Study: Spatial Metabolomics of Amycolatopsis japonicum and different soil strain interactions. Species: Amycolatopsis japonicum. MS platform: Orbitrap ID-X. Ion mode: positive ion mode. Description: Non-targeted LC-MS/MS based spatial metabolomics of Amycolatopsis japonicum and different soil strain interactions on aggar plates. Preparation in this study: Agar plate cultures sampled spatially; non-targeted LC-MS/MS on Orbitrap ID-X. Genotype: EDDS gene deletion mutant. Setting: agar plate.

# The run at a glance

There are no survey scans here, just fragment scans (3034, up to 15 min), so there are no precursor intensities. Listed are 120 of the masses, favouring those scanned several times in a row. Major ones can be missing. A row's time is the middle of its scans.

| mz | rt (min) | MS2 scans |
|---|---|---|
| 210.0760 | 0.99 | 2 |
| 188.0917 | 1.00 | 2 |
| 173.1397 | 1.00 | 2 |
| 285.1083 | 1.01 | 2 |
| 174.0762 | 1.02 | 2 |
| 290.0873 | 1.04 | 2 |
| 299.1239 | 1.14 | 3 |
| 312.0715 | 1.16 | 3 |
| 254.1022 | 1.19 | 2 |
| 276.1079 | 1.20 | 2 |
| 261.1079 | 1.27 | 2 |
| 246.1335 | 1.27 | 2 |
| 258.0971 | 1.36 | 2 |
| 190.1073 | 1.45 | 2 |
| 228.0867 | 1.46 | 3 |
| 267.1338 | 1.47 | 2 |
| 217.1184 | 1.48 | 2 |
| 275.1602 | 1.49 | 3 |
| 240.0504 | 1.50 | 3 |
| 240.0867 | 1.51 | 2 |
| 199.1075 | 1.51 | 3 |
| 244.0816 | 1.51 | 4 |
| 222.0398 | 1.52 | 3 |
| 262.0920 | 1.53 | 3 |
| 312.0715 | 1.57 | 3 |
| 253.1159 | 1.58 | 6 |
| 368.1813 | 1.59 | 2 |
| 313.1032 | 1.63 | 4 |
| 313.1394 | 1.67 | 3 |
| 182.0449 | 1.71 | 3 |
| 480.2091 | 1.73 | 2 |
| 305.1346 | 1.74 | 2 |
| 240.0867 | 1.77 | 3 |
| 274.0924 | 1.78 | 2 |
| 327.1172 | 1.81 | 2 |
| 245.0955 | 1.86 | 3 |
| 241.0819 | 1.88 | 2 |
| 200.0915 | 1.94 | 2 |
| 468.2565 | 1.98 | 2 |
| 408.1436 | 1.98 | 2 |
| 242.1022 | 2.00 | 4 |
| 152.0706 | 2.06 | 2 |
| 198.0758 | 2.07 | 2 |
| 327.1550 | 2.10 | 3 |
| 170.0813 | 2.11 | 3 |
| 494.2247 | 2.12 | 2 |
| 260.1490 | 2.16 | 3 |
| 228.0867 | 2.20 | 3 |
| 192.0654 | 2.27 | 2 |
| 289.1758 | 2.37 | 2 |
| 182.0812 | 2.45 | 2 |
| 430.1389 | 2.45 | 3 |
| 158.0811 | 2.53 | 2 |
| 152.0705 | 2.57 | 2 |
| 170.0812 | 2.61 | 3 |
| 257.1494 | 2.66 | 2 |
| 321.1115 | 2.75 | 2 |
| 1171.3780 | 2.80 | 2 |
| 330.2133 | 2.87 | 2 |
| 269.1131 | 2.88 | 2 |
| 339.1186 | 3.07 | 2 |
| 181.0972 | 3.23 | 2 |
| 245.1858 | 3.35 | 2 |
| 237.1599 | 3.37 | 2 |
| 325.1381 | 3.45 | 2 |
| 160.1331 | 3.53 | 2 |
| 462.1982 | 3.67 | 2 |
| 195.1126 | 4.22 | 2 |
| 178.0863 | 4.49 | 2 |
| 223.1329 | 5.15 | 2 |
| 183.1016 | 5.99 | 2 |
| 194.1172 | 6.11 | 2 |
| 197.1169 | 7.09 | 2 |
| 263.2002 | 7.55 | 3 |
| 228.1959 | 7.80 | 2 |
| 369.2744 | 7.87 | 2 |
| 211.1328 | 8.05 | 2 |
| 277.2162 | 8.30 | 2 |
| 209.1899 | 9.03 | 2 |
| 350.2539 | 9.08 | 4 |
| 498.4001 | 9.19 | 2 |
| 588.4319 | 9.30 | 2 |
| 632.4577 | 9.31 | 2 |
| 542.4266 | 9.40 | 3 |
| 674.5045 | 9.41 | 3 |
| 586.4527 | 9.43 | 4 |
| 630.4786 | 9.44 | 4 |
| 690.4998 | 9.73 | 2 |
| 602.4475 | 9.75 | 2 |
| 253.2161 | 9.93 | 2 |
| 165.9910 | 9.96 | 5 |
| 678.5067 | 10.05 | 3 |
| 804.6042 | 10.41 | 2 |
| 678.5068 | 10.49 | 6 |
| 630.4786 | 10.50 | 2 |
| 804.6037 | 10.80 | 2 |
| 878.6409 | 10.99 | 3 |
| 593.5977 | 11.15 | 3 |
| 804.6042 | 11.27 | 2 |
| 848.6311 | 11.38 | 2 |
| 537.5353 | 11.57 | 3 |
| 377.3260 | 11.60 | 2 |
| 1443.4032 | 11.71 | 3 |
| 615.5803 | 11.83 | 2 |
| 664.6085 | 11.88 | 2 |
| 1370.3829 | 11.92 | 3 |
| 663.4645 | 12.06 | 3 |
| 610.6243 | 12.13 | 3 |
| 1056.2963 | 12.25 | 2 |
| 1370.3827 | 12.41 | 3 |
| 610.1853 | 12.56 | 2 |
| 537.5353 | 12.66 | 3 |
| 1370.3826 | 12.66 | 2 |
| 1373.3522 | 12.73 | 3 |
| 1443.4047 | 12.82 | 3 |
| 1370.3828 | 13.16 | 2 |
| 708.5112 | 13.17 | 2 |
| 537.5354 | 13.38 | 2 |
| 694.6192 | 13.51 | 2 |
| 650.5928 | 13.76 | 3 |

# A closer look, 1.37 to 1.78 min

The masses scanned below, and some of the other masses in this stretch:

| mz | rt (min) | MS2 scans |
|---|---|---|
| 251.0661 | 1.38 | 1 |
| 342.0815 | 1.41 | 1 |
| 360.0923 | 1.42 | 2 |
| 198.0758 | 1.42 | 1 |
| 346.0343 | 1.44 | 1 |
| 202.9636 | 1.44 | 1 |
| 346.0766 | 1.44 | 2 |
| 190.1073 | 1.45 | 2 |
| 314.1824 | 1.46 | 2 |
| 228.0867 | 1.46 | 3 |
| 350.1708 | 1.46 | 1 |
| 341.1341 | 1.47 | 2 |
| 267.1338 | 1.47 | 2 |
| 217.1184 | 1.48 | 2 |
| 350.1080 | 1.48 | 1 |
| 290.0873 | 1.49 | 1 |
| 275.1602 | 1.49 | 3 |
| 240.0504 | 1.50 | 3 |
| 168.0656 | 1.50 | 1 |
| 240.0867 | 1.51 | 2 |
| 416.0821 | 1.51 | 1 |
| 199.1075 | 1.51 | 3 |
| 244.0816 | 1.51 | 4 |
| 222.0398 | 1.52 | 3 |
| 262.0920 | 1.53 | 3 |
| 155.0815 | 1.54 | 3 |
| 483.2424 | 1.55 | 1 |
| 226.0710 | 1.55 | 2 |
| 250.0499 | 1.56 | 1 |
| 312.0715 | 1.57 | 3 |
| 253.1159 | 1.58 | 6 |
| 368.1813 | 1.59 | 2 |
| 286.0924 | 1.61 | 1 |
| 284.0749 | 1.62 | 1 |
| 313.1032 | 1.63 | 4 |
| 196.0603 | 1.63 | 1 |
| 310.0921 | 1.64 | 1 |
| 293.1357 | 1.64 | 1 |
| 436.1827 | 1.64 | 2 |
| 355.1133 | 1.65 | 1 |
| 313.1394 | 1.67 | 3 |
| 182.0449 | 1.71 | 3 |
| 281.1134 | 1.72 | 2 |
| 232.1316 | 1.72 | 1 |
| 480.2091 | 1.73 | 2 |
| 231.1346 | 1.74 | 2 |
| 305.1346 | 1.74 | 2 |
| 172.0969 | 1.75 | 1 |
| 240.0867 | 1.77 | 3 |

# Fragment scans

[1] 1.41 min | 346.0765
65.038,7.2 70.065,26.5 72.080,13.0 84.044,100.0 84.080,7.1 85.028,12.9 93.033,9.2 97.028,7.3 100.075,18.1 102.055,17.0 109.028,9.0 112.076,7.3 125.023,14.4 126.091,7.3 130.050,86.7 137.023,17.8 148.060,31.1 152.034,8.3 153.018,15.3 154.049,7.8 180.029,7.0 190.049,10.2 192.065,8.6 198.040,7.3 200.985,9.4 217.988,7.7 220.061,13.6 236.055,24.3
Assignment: Best ion formula, uncertain: C13H16NO10+. Class: Carboxylic acids and derivatives.
Assigned peaks: m/z 65.038 C5H5+ | m/z 70.065 C4H8N+ | m/z 72.080 C4H10N+ | m/z 84.044 C4H6NO+ | m/z 84.080 C5H10N+ | m/z 85.028 C4H5O2+ | m/z 93.033 C6H5O+ | m/z 97.028 C5H5O2+ | m/z 100.075 C5H10NO+ | m/z 102.055 C4H8NO2+ | m/z 109.028 C6H5O2+ | m/z 112.076 C6H10NO+ | m/z 125.023 C6H5O3+ | m/z 126.091 C7H12NO+ | m/z 130.050 C5H8NO3+ | m/z 137.023 C7H5O3+ | m/z 148.060 C5H10NO4+ | m/z 152.034 C7H6NO3+ | m/z 153.018 C7H5O4+ | m/z 154.049 C7H8NO3+ | m/z 180.029 C8H6NO4+ | m/z 190.049 C10H8NO3+ | m/z 192.065 C10H10NO3+ | m/z 198.040 C8H8NO5+ | m/z 220.061 C11H10NO4+ | m/z 236.055 C11H10NO5+

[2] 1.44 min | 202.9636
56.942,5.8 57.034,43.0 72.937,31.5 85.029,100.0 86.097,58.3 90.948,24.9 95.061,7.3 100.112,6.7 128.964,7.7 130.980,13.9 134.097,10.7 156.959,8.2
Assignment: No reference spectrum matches. Formula: undetermined.

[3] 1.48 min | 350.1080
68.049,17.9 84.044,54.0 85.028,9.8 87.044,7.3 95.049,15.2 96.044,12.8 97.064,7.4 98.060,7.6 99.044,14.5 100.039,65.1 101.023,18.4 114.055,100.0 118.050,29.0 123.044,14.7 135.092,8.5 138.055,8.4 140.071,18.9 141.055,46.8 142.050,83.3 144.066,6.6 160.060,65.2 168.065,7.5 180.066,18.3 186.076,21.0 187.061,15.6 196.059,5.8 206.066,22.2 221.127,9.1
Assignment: Ion formula C13H20NO10+; adduct and structure open.
Assigned peaks: m/z 68.049 C4H6N+ | m/z 84.044 C4H6NO+ | m/z 85.028 C4H5O2+ | m/z 87.044 C4H7O2+ | m/z 95.049 C6H7O+ | m/z 96.044 C5H6NO+ | m/z 97.064 C6H9O+ | m/z 98.060 C5H8NO+ | m/z 99.044 C5H7O2+ | m/z 100.039 C4H6NO2+ | m/z 101.023 C4H5O3+ | m/z 114.055 C5H8NO2+ | m/z 118.050 C4H8NO3+ | m/z 123.044 C7H7O2+ | m/z 138.055 C7H8NO2+ | m/z 140.071 C7H10NO2+ | m/z 141.055 C7H9O3+ | m/z 142.050 C6H8NO3+ | m/z 160.060 C6H10NO4+ | m/z 168.065 C8H10NO3+ | m/z 180.066 C9H10NO3+ | m/z 186.076 C8H12NO4+ | m/z 187.061 C8H11O5+ | m/z 206.066 C7H12NO6+

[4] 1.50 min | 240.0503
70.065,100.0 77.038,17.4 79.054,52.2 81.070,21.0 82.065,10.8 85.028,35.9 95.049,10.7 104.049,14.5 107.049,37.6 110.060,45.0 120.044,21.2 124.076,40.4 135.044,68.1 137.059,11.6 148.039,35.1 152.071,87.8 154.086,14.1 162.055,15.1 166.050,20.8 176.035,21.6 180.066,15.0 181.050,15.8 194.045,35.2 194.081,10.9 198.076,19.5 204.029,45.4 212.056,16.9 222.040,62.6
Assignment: Ion formula C10H10NO6+; adduct and structure open.
Assigned peaks: m/z 77.038 C6H5+ | m/z 79.054 C6H7+ | m/z 85.028 C4H5O2+ | m/z 95.049 C6H7O+ | m/z 104.049 C7H6N+ | m/z 107.049 C7H7O+ | m/z 110.060 C6H8NO+ | m/z 120.044 C7H6NO+ | m/z 124.076 C7H10NO+ | m/z 135.044 C8H7O2+ | m/z 137.059 C8H9O2+ | m/z 148.039 C8H6NO2+ (C2H4O4 lost) | m/z 152.071 C8H10NO2+ (C2O4 lost) | m/z 162.055 C9H8NO2+ (CH2O4 lost) | m/z 166.050 C8H8NO3+ (C2H2O3 lost) | m/z 176.035 C9H6NO3+ (CH2O2 + H2O lost) | m/z 181.050 C9H9O4+ (CHNO2 lost) | m/z 194.045 C9H8NO4+ (CH2O2 lost) | m/z 204.029 C10H6NO4+ (2 H2O lost) | m/z 212.056 C9H10NO5+ (CO lost)

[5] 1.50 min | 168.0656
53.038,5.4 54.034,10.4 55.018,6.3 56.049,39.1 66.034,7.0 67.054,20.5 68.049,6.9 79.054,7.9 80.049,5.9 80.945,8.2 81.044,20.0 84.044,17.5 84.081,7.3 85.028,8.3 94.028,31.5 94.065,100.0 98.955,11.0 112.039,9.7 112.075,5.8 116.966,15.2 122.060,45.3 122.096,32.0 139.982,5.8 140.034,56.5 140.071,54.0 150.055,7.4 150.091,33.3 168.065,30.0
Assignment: Ion formula C8H10NO3+; adduct and structure open.
Assigned peaks: m/z 53.038 C4H5+ | m/z 54.034 C3H4N+ | m/z 55.018 C3H3O+ | m/z 56.049 C3H6N+ | m/z 66.034 C4H4N+ | m/z 67.054 C5H7+ | m/z 68.049 C4H6N+ | m/z 79.054 C6H7+ (C2H3NO3 lost) | m/z 80.049 C5H6N+ (C3H4O3 lost) | m/z 84.044 C4H6NO+ (C4H4O2 lost) | m/z 84.081 C5H10N+ (C3O3 lost) | m/z 85.028 C4H5O2+ (C4H5NO lost) | m/z 94.028 C5H4NO+ (C3H6O2 lost) | m/z 94.065 C6H8N+ (C2H2O3 lost) | m/z 112.039 C5H6NO2+ (C3H4O lost) | m/z 112.075 C6H10NO+ (C2O2 lost) | m/z 122.060 C7H8NO+ (CH2O2 lost) | m/z 140.034 C6H6NO3+ (C2H4 lost) | m/z 140.071 C7H10NO2+ (CO lost) | m/z 150.055 C8H8NO2+ (H2O lost) | m/z 168.065 C8H10NO3+ (precursor)

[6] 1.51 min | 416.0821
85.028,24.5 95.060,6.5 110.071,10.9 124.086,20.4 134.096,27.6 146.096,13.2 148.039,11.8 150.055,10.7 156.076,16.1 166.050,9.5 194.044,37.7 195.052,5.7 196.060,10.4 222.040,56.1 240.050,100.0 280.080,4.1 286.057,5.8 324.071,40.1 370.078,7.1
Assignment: Likely formula C16H17NO12 ([M+H]+, ion C16H18NO12+).
Assigned peaks: m/z 85.028 C4H5O2+ | m/z 134.096 C9H12N+ | m/z 146.096 C10H12N+ | m/z 148.039 C8H6NO2+ | m/z 150.055 C8H8NO2+ | m/z 166.050 C8H8NO3+ | m/z 194.044 C9H8NO4+ | m/z 196.060 C9H10NO4+ | m/z 222.040 C10H8NO5+ | m/z 240.050 C10H10NO6+ | m/z 280.080 C13H14NO6+ | m/z 324.071 C14H14NO8+ (C2H4O4 lost)

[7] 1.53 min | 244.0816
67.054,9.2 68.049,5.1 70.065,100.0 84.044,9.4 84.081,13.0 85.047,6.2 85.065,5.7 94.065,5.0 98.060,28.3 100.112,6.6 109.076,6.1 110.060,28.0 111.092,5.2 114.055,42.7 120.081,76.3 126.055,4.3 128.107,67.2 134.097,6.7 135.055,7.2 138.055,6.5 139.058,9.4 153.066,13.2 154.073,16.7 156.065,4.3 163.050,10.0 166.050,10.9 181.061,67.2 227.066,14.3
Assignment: Tentatively 2-(3-carboxypropanoylamino)hexanedioic acid, O=C(O)CCCC(NC(=O)CCC(=O)O)C(=O)O (C10H15NO7, [M+H-H2O]+). Class: Carboxylic acids and derivatives. This scan alone may not settle the call.
Candidates, with the chance of each: 2-(3-carboxypropanoylamino)hexanedioic acid, O=C(O)CCCC(NC(=O)CCC(=O)O)C(=O)O as [M+H-H2O]+ (0.55) | 2-(2,5-dioxopyrrolidin-1-yl)hexanedioic acid, O=C(O)CCCC(C(=O)O)N1C(=O)CCC1=O as [M+H]+ (0.04) | other (0.41)
Assigned peaks: m/z 67.054 C5H7+ | m/z 68.049 C4H6N+ | m/z 70.065 C4H8N+ | m/z 84.044 C4H6NO+ | m/z 84.081 C5H10N+ | m/z 85.065 C5H9O+ | m/z 94.065 C6H8N+ | m/z 98.060 C5H8NO+ | m/z 110.060 C6H8NO+ | m/z 114.055 C5H8NO2+ | m/z 120.081 C8H10N+ | m/z 126.055 C6H8NO2+ | m/z 128.107 C7H14NO+ | m/z 138.055 C7H8NO2+ | m/z 156.065 C7H10NO3+ (C3H4O3 lost) | m/z 166.050 C8H8NO3+ (C2H6O3 lost)

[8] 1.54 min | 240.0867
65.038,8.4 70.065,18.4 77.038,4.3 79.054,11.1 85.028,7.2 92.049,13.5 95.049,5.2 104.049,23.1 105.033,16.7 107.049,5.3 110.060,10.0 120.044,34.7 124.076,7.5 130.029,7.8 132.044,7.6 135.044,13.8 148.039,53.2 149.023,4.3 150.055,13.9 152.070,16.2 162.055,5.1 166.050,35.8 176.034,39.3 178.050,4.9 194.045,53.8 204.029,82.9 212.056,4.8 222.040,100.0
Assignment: Likely formula C11H13NO5 ([M+H]+, ion C11H14NO5+).
Assigned peaks: m/z 65.038 C5H5+ | m/z 70.065 C4H8N+ | m/z 77.038 C6H5+ | m/z 79.054 C6H7+ | m/z 85.028 C4H5O2+ | m/z 92.049 C6H6N+ | m/z 95.049 C6H7O+ | m/z 104.049 C7H6N+ | m/z 105.033 C7H5O+ | m/z 107.049 C7H7O+ | m/z 110.060 C6H8NO+ | m/z 120.044 C7H6NO+ | m/z 124.076 C7H10NO+ | m/z 132.044 C8H6NO+ | m/z 135.044 C8H7O2+ | m/z 148.039 C8H6NO2+ (C3H8O3 lost) | m/z 149.023 C8H5O3+ (C3H9NO2 lost) | m/z 150.055 C8H8NO2+ (C3H6O3 lost) | m/z 152.070 C8H10NO2+ (C3H4O3 lost) | m/z 162.055 C9H8NO2+ (C2H6O3 lost) | m/z 166.050 C8H8NO3+ (C3H6O2 lost) | m/z 176.034 C9H6NO3+ | m/z 178.050 C9H8NO3+ (C2H6O2 lost) | m/z 194.045 C9H8NO4+ (C2H6O lost) | m/z 212.056 C9H10NO5+ (C2H4 lost)

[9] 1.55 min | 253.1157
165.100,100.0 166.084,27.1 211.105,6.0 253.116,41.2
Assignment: Likely N,N'-Diacetyl-lysine, CC(=O)NCCCCC(NC(C)=O)C(=O)O (C10H18N2O4, [M+Na]+).
Candidates for C10H18N2O4 [M+Na]+, with the chance of each: N,N'-Diacetyl-lysine, CC(=O)NCCCCC(NC(C)=O)C(=O)O (0.80) | other (0.20)
Assigned peaks: m/z 165.100 C7H14N2NaO+ (C3H4O3 lost) | m/z 166.084 C7H13NNaO2+ (C3H5NO2 lost) | m/z 211.105 C8H16N2NaO3+ (C2H2O lost) | m/z 253.116 C10H18N2NaO4+ (precursor)

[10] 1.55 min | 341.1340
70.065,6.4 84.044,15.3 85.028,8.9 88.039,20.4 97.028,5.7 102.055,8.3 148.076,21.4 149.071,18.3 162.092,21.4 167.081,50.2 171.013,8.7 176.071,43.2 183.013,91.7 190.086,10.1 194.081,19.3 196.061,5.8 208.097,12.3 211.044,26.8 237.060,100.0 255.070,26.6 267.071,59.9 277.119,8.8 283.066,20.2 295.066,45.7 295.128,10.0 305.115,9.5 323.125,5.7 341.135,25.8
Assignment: Ion formula C15H21N2O7+; adduct and structure open. This ion alone may not settle the call.

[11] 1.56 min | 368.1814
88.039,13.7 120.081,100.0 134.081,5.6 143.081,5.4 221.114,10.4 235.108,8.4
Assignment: Likely formula C17H25N3O6 ([M+H]+, ion C17H26N3O6+).
Assigned peaks: m/z 88.039 C3H6NO2+ | m/z 120.081 C8H10N+ | m/z 134.081 C5H12NO3+ | m/z 143.081 C6H11N2O2+ | m/z 221.114 C8H17N2O5+ | m/z 235.108 C12H15N2O3+

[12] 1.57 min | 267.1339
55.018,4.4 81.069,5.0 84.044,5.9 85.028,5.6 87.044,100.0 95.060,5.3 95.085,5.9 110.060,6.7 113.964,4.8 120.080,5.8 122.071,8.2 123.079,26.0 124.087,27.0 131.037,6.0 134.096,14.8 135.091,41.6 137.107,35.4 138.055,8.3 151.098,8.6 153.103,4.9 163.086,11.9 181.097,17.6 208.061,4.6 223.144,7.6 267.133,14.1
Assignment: Likely formula C13H18N2O4 ([M+H]+, ion C13H19N2O4+). This scan alone may not settle the call.
Assigned peaks: m/z 55.018 C3H3O+ | m/z 81.069 C6H9+ | m/z 84.044 C4H6NO+ | m/z 85.028 C4H5O2+ | m/z 87.044 C4H7O2+ | m/z 95.060 C5H7N2+ | m/z 95.085 C7H11+ | m/z 110.060 C6H8NO+ | m/z 120.080 C8H10N+ | m/z 134.096 C9H12N+ | m/z 135.091 C8H11N2+ | m/z 137.107 C8H13N2+ | m/z 138.055 C7H8NO2+ | m/z 153.103 C8H13N2O+ | m/z 163.086 C9H11N2O+ | m/z 181.097 C9H13N2O2+ (C4H6O2 lost) | m/z 223.144 C12H19N2O2+ (CO2 lost) | m/z 267.133 C13H19N2O4+ (precursor)

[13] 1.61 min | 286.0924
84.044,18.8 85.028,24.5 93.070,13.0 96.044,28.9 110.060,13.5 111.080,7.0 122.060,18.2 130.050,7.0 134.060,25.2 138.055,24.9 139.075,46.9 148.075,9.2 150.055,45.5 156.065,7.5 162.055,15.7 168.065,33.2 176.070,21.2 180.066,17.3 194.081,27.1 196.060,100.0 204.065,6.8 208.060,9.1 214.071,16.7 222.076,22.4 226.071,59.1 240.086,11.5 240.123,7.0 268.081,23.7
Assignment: Ion formula C12H16NO7+; adduct and structure open.
Assigned peaks: m/z 84.044 C4H6NO+ | m/z 85.028 C4H5O2+ | m/z 93.070 C7H9+ | m/z 96.044 C5H6NO+ | m/z 110.060 C6H8NO+ | m/z 111.080 C7H11O+ | m/z 122.060 C7H8NO+ | m/z 130.050 C5H8NO3+ | m/z 134.060 C8H8NO+ | m/z 138.055 C7H8NO2+ | m/z 139.075 C8H11O2+ | m/z 148.075 C9H10NO+ | m/z 150.055 C8H8NO2+ | m/z 156.065 C7H10NO3+ | m/z 162.055 C9H8NO2+ | m/z 168.065 C8H10NO3+ | m/z 176.070 C10H10NO2+ | m/z 180.066 C9H10NO3+ | m/z 194.081 C10H12NO3+ (C2H4O4 lost) | m/z 196.060 C9H10NO4+ (C3H6O3 lost) | m/z 204.065 C11H10NO3+ | m/z 208.060 C10H10NO4+ (C2H6O3 lost) | m/z 214.071 C9H12NO5+ (C3H4O2 lost) | m/z 222.076 C11H12NO4+ (CH2O2 + H2O lost) | m/z 226.071 C10H12NO5+ (C2H4O2 lost) | m/z 240.086 C11H14NO5+ (CH2O2 lost) | m/z 268.081 C12H14NO6+ (H2O lost)

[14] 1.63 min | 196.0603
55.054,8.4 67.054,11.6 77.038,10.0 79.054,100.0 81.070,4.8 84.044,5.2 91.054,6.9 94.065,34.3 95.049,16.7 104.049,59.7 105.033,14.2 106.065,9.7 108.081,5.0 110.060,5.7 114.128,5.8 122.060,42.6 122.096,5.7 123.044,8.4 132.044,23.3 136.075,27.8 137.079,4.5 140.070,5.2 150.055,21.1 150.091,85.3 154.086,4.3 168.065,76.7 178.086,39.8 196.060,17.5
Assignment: Ion formula C9H10NO4+; adduct and structure open.
Assigned peaks: m/z 55.054 C4H7+ | m/z 67.054 C5H7+ | m/z 77.038 C6H5+ | m/z 79.054 C6H7+ | m/z 81.070 C6H9+ | m/z 84.044 C4H6NO+ | m/z 91.054 C7H7+ | m/z 94.065 C6H8N+ | m/z 95.049 C6H7O+ | m/z 104.049 C7H6N+ (C2H4O4 lost) | m/z 105.033 C7H5O+ (C2H5NO3 lost) | m/z 106.065 C7H8N+ (C2H2O4 lost) | m/z 108.081 C7H10N+ (C2O4 lost) | m/z 110.060 C6H8NO+ (C3H2O3 lost) | m/z 122.060 C7H8NO+ (C2H2O3 lost) | m/z 123.044 C7H7O2+ (C2H3NO2 lost) | m/z 132.044 C8H6NO+ (CH2O2 + H2O lost) | m/z 140.070 C7H10NO2+ (C2O2 lost) | m/z 150.055 C8H8NO2+ (CH2O2 lost) | m/z 168.065 C8H10NO3+ (CO lost) | m/z 196.060 C9H10NO4+ (precursor)

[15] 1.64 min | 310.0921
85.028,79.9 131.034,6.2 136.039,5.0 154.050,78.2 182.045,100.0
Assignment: Best ion formula, uncertain: C14H16NO7+.
Assigned peaks: m/z 85.028 C4H5O2+ | m/z 131.034 C5H7O4+ | m/z 136.039 C7H6NO2+ | m/z 154.050 C7H8NO3+ | m/z 182.045 C8H8NO4+

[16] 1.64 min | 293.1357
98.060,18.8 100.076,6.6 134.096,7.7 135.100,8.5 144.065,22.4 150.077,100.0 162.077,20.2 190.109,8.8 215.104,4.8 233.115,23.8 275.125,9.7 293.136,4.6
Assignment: Best formula C12H16N6O3 as [M+H]+; not identified further.
Assigned peaks: m/z 98.060 C5H8NO+ | m/z 100.076 C5H10NO+ | m/z 134.096 C9H12N+ | m/z 144.065 C6H10NO3+ | m/z 150.077 C6H8N5+ | m/z 162.077 C7H8N5+ | m/z 190.109 C9H12N5+ | m/z 215.104 C10H11N6+ (C2H6O3 lost) | m/z 233.115 C10H13N6O+ (C2H4O2 lost) | m/z 275.125 C12H15N6O2+ (H2O lost) | m/z 293.136 C12H17N6O3+ (precursor)

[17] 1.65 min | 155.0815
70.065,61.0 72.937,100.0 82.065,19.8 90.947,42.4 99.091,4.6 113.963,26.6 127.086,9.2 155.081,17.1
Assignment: Best ion formula, uncertain: C7H11N2O2+. Some main peaks are unassigned, so the spectrum may be mixed.

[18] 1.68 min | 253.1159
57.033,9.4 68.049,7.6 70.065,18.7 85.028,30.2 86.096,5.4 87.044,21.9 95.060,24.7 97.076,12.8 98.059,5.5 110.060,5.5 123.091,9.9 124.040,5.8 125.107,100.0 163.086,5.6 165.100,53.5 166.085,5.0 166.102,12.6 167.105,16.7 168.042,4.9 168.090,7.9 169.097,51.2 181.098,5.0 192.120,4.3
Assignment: Tentatively N,N'-Diacetyl-lysine, CC(=O)NCCCCC(NC(C)=O)C(=O)O (C10H18N2O4, [M+Na]+). This scan alone may not settle the call.
Candidates for C10H18N2O4 [M+Na]+, with the chance of each: N,N'-Diacetyl-lysine, CC(=O)NCCCCC(NC(C)=O)C(=O)O (0.59) | other (0.41)
Assigned peaks: m/z 57.033 C3H5O+ | m/z 68.049 C4H6N+ | m/z 70.065 C4H8N+ | m/z 85.028 C4H5O2+ | m/z 86.096 C5H12N+ | m/z 87.044 C4H7O2+ | m/z 95.060 C5H7N2+ | m/z 97.076 C5H9N2+ | m/z 98.059 C5H8NO+ | m/z 110.060 C6H8NO+ | m/z 123.091 C7H11N2+ | m/z 124.040 C6H6NO2+ | m/z 125.107 C7H13N2+ | m/z 163.086 C9H11N2O+ | m/z 165.100 C7H14N2NaO+ (C3H4O3 lost) | m/z 169.097 C8H13N2O2+ (C2H5NaO2 lost)

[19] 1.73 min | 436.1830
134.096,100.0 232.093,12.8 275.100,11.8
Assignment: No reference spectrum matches. Ranked ion formulas (unconfirmed): C18H30NO11+, score 0.12. Low-mass fragments fit 134.096 C9H12N+.

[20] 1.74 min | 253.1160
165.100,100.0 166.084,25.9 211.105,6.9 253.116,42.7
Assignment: Likely N,N'-Diacetyl-lysine, CC(=O)NCCCCC(NC(C)=O)C(=O)O (C10H18N2O4, [M+Na]+). Class: Carboxylic acids and derivatives.
Candidates for C10H18N2O4 [M+Na]+, with the chance of each: N,N'-Diacetyl-lysine, CC(=O)NCCCCC(NC(C)=O)C(=O)O (0.80) | other (0.20)
Assigned peaks: m/z 165.100 C7H14N2NaO+ (C3H4O3 lost) | m/z 166.084 C7H13NNaO2+ (C3H5NO2 lost) | m/z 211.105 C8H16N2NaO3+ (C2H2O lost) | m/z 253.116 C10H18N2NaO4+ (precursor)

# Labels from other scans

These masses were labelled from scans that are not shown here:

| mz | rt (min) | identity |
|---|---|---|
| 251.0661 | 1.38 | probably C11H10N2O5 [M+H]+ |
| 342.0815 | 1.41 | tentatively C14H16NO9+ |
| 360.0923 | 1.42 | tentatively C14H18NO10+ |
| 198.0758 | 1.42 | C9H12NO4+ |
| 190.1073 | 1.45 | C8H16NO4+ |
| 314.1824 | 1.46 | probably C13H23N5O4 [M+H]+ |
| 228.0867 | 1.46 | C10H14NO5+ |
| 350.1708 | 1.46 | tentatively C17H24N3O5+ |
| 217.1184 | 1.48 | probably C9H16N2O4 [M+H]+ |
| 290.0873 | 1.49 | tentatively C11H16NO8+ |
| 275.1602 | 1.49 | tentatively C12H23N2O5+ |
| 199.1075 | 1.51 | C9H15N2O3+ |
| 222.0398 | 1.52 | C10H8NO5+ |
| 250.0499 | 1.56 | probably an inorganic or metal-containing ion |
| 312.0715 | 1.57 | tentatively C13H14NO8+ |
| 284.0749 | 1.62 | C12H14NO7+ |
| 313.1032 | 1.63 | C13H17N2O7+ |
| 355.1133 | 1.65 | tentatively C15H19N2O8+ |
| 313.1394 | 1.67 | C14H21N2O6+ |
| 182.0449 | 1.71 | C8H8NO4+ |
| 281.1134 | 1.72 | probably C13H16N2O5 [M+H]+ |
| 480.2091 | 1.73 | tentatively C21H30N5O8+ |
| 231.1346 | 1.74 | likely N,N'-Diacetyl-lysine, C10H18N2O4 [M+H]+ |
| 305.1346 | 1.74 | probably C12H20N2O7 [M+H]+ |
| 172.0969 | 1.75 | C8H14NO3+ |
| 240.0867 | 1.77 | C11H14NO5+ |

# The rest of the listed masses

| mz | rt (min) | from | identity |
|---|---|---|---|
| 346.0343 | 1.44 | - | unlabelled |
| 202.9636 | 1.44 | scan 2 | unlabelled |
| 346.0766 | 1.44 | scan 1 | tentatively C13H16NO10+ |
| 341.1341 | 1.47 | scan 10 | probably C15H21N2O7+ |
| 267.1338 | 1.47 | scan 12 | probably C13H18N2O4 [M+H]+ |
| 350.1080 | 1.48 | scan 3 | C13H20NO10+ |
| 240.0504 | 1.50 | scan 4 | C10H10NO6+ |
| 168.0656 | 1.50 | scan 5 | C8H10NO3+ |
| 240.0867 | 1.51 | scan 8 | probably C11H13NO5 [M+H]+ |
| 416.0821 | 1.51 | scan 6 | probably C16H17NO12 [M+H]+ |
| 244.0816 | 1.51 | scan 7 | tentatively 2-(3-carboxypropanoylamino)hexanedioic acid, C10H15NO7 [M+H-H2O]+ |
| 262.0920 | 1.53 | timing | probably [M+H]+ of the molecule that gives 244.0816 (tentatively 2-(3-carboxypropanoylamino)hexanedioic acid) |
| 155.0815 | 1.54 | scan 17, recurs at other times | tentatively C7H11N2O2+ (the spectrum may be mixed) (perhaps background, or a peak's tail) |
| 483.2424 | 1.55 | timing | probably [2M+Na]+ of the molecule that gives 253.1159 (likely N,N'-Diacetyl-lysine) |
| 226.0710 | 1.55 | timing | probably [M+H-2H2O]+ of the molecule that gives 244.0816 (tentatively 2-(3-carboxypropanoylamino)hexanedioic acid) |
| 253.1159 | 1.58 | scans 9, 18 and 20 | likely N,N'-Diacetyl-lysine, C10H18N2O4 [M+Na]+ |
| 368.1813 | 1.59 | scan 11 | probably C17H25N3O6 [M+H]+ |
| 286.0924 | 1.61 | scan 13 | C12H16NO7+ |
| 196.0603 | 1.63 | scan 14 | C9H10NO4+ |
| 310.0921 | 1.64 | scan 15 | tentatively C14H16NO7+ |
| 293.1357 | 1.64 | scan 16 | probably C12H16N6O3 [M+H]+ |
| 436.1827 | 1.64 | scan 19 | unlabelled |
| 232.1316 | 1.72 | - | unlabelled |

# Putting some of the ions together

- At 1.51 min, 3 masses probably come from one molecule, tentatively 2-(3-carboxypropanoylamino)hexanedioic acid (C10H15NO7): 244.0816 [M+H-H2O]+, 262.0920 [M+H]+ and 226.0710 [M+H-2H2O]+.
- At 1.58 min, 2 masses probably come from one molecule, likely N,N'-Diacetyl-lysine (C10H18N2O4): 253.1159 [M+Na]+ and 483.2424 [2M+Na]+.